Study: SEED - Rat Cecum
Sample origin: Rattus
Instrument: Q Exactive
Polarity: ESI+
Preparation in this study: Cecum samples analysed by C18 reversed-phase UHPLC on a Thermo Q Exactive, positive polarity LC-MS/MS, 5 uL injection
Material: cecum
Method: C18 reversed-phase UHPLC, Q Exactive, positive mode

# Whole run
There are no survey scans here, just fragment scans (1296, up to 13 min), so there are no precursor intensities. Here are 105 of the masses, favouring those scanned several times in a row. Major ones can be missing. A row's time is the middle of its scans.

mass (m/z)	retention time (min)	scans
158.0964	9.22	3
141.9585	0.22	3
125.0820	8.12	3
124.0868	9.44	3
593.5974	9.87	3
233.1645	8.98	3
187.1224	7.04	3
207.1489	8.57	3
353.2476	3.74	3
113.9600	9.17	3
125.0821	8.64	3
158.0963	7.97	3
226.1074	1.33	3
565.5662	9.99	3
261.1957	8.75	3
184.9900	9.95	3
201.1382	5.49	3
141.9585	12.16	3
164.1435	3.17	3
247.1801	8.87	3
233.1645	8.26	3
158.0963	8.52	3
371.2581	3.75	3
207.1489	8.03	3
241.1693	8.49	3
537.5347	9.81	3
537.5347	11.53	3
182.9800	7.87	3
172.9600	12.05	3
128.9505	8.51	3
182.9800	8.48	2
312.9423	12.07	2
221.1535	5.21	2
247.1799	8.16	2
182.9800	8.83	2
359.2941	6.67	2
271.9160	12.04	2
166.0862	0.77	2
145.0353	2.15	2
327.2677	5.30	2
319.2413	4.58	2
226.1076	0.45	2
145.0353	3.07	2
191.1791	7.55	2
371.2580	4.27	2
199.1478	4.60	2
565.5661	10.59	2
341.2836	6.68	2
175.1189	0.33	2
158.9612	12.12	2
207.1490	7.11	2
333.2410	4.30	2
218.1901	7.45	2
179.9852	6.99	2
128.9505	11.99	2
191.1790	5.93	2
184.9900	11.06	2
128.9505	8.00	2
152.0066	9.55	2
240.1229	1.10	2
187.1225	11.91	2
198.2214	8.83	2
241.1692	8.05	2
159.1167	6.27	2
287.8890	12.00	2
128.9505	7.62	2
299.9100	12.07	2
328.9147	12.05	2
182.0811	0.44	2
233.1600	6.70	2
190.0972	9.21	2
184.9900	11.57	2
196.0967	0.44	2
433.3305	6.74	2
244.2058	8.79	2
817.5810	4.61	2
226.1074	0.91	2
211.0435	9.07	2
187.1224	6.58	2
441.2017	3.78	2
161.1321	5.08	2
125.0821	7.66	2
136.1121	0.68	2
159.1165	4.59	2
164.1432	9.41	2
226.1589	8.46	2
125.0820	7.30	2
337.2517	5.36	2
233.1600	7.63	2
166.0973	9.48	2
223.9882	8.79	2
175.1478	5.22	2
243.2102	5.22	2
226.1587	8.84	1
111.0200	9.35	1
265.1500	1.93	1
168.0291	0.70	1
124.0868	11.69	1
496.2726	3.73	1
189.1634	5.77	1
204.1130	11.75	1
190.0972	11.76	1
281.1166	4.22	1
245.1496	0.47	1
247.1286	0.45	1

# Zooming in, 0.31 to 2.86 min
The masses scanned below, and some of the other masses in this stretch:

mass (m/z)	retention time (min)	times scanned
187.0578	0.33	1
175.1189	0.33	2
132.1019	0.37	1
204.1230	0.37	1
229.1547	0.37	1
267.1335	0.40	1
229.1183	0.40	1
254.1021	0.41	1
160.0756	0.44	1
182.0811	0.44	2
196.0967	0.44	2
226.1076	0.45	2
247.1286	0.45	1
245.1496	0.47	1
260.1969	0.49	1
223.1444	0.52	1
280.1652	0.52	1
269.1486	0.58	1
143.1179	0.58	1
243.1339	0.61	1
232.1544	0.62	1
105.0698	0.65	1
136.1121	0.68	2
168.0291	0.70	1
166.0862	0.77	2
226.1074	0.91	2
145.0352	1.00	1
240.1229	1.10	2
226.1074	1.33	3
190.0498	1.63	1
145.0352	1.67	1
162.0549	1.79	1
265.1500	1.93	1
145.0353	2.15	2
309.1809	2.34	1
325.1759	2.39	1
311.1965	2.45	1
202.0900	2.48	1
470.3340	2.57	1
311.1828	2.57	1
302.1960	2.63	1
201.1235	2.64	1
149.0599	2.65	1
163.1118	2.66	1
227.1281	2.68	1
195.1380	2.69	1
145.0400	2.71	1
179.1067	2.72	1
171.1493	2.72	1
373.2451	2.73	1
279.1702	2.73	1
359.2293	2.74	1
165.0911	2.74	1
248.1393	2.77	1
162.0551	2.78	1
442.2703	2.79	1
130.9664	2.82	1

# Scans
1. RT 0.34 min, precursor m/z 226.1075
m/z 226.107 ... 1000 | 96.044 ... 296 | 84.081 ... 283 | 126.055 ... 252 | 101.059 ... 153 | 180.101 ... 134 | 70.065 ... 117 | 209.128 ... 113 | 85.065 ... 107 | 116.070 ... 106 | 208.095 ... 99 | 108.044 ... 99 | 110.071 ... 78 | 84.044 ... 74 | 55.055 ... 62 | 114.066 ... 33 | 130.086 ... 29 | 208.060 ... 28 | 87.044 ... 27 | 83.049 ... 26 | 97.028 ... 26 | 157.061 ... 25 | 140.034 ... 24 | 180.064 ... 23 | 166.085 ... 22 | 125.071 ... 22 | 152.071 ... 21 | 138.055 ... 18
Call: Ion C11H16NO4+, likely [M+H]+ of C11H15NO4; structure open. Estimated probability 0.82.

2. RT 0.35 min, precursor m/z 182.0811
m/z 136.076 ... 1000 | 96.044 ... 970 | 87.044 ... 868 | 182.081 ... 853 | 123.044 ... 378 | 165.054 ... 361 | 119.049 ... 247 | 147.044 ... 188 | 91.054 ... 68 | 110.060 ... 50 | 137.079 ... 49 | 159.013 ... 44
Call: Tentative: Tyrosine (C9H11NO3, [M+H]+), C(=O)(O)C(N)Cc1ccc(O)cc1, or a close isomer.

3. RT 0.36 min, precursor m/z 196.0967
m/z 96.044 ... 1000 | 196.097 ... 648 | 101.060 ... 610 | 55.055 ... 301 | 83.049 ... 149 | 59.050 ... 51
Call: Fragments: 101.060 C5H9O2+, 96.044 C5H6NO+, 83.049 C5H7O+, 59.050 C3H7O+, 55.055 C4H7+. Composition C10H14NO3+; not identified further. Estimated probability 0.99.
Ranked candidates for C10H13NO3 [M+H]+:
  5-(4-oxo-1-pyridinyl)pentanoic acid, O=C(O)CCCCn1ccc(=O)cc1, p=0.14
  O=C([O-])CCCC[n+]1cccc(O)c1 (in silico), p=0.03
  something else, p=0.83

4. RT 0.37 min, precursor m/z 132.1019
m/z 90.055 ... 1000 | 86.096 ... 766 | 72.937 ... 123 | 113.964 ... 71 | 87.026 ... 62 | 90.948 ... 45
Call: Ion C6H14NO2+, likely [M+H]+ of C6H13NO2; structure open. Estimated probability 0.95. Class: Carboxylic acids and derivatives.

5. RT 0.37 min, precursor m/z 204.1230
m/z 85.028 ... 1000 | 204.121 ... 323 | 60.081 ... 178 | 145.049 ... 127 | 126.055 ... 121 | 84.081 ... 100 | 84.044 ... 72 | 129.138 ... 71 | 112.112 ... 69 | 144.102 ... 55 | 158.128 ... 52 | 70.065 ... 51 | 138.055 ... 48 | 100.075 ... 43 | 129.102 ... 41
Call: Fragments: 145.049 C6H9O4+, 126.055 C6H8NO2+, 85.028 C4H5O2+, 60.081 C3H10N+. Composition C9H18NO4+; not identified further. Estimated probability 1.00.

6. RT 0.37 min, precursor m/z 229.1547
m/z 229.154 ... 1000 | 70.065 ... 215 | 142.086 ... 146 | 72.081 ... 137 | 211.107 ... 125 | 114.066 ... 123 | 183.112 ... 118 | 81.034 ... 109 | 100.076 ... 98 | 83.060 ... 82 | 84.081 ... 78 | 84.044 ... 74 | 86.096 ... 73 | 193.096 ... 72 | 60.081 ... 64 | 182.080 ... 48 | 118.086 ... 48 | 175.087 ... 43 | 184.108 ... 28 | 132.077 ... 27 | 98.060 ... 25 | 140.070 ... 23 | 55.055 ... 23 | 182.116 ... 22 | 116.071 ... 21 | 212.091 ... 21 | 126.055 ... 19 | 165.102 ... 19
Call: Composition C11H21N2O3+; not identified further. Estimated probability 0.92.

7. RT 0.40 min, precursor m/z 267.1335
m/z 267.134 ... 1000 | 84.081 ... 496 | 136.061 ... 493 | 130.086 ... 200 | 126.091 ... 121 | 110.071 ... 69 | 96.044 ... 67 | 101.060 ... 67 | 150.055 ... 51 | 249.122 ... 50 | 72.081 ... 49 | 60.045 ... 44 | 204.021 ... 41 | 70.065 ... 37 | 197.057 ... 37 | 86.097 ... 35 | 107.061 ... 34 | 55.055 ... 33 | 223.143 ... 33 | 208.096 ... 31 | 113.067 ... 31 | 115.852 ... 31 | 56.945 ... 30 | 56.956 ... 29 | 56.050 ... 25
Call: Composition C13H19N2O4+; not identified further. Another ion of the same compound would help confirm this. Estimated probability 0.98.

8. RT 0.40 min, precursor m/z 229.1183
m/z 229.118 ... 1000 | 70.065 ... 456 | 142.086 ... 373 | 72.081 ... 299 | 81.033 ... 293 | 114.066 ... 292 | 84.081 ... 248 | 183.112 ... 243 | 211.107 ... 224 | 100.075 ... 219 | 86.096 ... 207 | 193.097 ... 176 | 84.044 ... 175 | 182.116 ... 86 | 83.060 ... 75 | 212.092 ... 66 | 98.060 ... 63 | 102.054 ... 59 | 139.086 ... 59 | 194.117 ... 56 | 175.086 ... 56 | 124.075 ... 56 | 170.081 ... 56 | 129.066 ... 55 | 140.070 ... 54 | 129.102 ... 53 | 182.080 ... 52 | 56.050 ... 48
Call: Fragment formulas: 183.112 C9H15N2O2+, 142.086 C7H12NO2+, 84.081 C5H10N+, 81.033 C5H5O+, 72.081 C4H10N+, 70.065 C4H8N+. Composition C10H17N2O4+; not identified further. Estimated probability 0.99. Class: Carboxylic acids and derivatives.

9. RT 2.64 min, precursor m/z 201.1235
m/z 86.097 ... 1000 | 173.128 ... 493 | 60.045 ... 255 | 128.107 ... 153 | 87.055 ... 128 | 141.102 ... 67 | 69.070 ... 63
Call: Fragment formulas: 173.128 C8H17N2O2+, 86.097 C5H12N+. Ion C9H17N2O3+, likely [M+H]+ of C9H16N2O3; structure open. Estimated probability 0.87. Class: Carboxylic acids and derivatives.
Ranked candidates for C9H16N2O3 [M+H]+:
  Cyclo-(Ile-Ser), CCC(C)C1NC(=O)C(CO)NC1=O, p=0.22
  CC(C)CC1N=C(O)C(CO)N=C1O, p=0.19
  something else, p=0.59

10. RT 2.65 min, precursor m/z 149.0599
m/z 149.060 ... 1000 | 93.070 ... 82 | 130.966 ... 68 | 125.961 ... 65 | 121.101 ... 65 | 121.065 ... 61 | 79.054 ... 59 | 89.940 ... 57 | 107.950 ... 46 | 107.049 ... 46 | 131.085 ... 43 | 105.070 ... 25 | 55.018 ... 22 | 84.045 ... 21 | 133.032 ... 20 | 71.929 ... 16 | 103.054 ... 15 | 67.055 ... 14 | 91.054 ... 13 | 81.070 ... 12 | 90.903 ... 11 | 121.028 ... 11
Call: Fragment formulas: 121.065 C8H9O+, 93.070 C7H9+, 79.054 C6H7+. Tentative composition C9H9O2+.

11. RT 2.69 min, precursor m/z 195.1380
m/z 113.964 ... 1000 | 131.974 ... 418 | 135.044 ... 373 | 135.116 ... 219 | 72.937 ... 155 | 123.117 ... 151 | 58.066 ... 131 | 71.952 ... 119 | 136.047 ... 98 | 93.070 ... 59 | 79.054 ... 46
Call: Ion C12H19O2+, likely [M+H]+ of C12H18O2; structure open. Much of the strong signal is not assigned to this ion.

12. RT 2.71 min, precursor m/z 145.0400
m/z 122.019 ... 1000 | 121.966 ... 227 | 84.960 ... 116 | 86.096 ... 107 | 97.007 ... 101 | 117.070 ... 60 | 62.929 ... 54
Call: Unassigned.

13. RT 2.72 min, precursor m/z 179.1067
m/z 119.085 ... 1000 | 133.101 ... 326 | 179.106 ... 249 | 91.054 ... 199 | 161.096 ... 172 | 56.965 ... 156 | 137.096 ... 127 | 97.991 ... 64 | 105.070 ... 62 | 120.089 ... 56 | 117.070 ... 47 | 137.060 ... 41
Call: Fragments: 133.101 C10H13+, 119.085 C9H11+, 91.054 C7H7+. Ion C11H15O2+, likely [M+H]+ of C11H14O2; structure open. Estimated probability 0.77.

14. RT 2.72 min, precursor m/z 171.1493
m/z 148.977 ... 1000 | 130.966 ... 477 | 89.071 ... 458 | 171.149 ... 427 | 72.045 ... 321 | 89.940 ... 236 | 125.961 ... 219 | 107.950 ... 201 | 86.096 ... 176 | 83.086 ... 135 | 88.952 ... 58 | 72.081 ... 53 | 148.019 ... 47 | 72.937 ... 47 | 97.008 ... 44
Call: Assigned product ions: 89.071 C3H9N2O+, 86.096 C5H12N+, 83.086 C6H11+, 72.081 C4H10N+, 72.045 C3H6NO+. Tentative composition C9H19N2O+. Much of the strong signal is not assigned to this ion.

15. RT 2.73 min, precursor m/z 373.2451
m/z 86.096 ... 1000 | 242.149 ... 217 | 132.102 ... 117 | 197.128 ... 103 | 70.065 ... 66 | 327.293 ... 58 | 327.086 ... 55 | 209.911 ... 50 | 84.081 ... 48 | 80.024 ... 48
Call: Assigned ions: 242.149 C11H20N3O3+, 197.128 C10H17N2O2+, 132.102 C6H14NO2+, 86.096 C5H12N+, 84.081 C5H10N+, 70.065 C4H8N+. Tentatively Leu-Gln-Ile, CCC(C)C(NC(=O)C(CCC(N)=O)NC(=O)C(N)CC(C)C)C(=O)O or a related isomer (C17H32N4O5, [M+H]+). Estimated probability 0.51.

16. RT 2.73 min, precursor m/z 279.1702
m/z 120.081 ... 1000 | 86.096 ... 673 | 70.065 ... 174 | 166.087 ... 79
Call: Fragments: 120.081 C8H10N+, 86.096 C5H12N+, 70.065 C4H8N+. Tentatively H-Leu-Phe-OH, CC(C)CC(N)C(=O)NC(Cc1ccccc1)C(=O)O or a related isomer (C15H22N2O3, [M+H]+). Estimated probability 0.52. Class: Carboxylic acids and derivatives.

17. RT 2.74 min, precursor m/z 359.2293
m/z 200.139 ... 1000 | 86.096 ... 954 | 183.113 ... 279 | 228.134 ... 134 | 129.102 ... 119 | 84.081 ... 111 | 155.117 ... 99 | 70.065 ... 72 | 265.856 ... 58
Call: Assigned product ions: 228.134 C10H18N3O3+, 200.139 C9H18N3O2+, 183.113 C9H15N2O2+, 86.096 C5H12N+. Tentatively Asn-Ile-Leu, CCC(C)C(NC(=O)C(N)CC(N)=O)C(=O)NC(CC(C)C)C(=O)O or a related isomer (C16H30N4O5, [M+H]+). Estimated probability 0.52. Class: Polypeptides.

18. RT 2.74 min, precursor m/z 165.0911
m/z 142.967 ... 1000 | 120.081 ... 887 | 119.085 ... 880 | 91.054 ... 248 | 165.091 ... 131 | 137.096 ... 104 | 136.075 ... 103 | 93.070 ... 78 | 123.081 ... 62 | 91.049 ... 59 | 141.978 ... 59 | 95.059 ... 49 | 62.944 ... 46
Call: Losses from the precursor: CO to 137.096, CH2O2 to 119.085. Small ions: 137.096 C9H13O+, 136.075 C8H10NO+, 120.081 C8H10N+, 119.085 C9H11+, 91.054 C7H7+. Often a marker: 120.081 (phenylalanine immonium), 91.054 (benzyl or tropylium); isomers are possible.

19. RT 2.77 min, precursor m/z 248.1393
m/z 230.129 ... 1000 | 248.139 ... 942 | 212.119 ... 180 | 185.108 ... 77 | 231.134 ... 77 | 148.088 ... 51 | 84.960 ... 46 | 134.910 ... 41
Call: Ion C13H18N3O2+, likely [M+H]+ of C13H17N3O2; structure open. Estimated probability 0.71.
Ranked candidates for C13H17N3O2 [M+H]+:
  OC12ONC(c3ccccn3)C1N1CCC2CC1, p=0.06
  5-[(3-cyano-4,6-dimethyl-2-pyridinyl)amino]pentanoic acid, Cc1cc(C)c(C#N)c(NCCCCC(=O)O)n1, p=0.04
  something else, p=0.90

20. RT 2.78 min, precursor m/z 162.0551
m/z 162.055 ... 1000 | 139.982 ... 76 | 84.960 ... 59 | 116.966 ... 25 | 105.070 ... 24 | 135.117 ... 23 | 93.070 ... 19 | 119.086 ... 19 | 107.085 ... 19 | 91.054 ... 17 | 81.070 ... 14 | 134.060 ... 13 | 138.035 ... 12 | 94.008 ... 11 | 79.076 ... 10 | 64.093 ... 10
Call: Composition C9H8NO2+; not identified further. A better scan would help confirm this.

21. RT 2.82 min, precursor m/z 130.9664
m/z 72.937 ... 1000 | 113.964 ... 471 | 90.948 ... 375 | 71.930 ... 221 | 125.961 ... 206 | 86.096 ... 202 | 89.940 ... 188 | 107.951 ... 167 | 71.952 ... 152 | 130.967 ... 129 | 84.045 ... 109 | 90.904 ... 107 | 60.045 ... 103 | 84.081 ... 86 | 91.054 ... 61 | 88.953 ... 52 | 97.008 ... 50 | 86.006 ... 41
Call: Likely inorganic or metal-containing ion. Estimated probability 0.80.

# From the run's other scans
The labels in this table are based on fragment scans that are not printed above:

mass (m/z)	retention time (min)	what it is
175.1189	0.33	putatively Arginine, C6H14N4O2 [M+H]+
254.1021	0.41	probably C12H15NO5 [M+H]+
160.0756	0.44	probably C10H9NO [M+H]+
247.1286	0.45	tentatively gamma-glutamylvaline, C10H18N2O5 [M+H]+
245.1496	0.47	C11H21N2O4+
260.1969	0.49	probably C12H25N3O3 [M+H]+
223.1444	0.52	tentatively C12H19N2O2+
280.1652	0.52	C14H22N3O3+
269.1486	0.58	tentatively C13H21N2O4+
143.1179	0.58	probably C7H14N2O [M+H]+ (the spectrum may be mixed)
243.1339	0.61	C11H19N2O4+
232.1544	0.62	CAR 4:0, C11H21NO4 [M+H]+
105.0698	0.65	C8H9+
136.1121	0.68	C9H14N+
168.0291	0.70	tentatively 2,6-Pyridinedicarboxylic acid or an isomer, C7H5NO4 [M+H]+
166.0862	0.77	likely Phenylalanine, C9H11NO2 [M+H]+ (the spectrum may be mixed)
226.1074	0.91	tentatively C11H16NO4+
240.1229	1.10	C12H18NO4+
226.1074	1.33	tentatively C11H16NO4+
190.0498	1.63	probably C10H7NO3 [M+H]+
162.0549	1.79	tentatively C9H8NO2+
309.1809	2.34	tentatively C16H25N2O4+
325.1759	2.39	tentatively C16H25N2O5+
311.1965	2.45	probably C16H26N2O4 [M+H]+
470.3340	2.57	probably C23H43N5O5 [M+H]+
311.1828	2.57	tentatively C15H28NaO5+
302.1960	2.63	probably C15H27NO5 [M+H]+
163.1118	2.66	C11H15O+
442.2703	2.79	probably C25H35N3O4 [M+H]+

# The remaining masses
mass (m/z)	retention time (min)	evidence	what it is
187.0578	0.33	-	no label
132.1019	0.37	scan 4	probably C6H13NO2 [M+H]+
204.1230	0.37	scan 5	C9H18NO4+
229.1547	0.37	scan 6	C11H21N2O3+
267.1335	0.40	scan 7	probably C13H19N2O4+
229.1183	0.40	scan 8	C10H17N2O4+
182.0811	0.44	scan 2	tentatively Tyrosine or an isomer, C9H11NO3 [M+H]+
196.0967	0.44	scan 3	C10H14NO3+
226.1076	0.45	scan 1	probably C11H15NO4 [M+H]+
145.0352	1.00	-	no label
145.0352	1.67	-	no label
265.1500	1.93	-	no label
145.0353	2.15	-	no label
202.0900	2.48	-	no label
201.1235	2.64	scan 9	probably C9H16N2O3 [M+H]+
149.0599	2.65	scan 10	tentatively C9H9O2+
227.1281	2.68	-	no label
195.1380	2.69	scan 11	probably C12H18O2 [M+H]+ (the spectrum may be mixed)
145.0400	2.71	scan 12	no label
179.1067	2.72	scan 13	probably C11H14O2 [M+H]+
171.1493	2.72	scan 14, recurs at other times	tentatively C9H19N2O+ (the spectrum may be mixed) (perhaps background, or a peak's tail)
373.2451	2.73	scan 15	tentatively Leu-Gln-Ile or an isomer, C17H32N4O5 [M+H]+
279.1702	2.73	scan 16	tentatively H-Leu-Phe-OH or an isomer, C15H22N2O3 [M+H]+
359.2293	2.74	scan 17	tentatively Asn-Ile-Leu or an isomer, C16H30N4O5 [M+H]+
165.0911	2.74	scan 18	no label
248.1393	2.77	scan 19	probably C13H17N3O2 [M+H]+
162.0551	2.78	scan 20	probably C9H8NO2+
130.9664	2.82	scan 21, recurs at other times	probably an inorganic or metal-containing ion (perhaps background, or a peak's tail)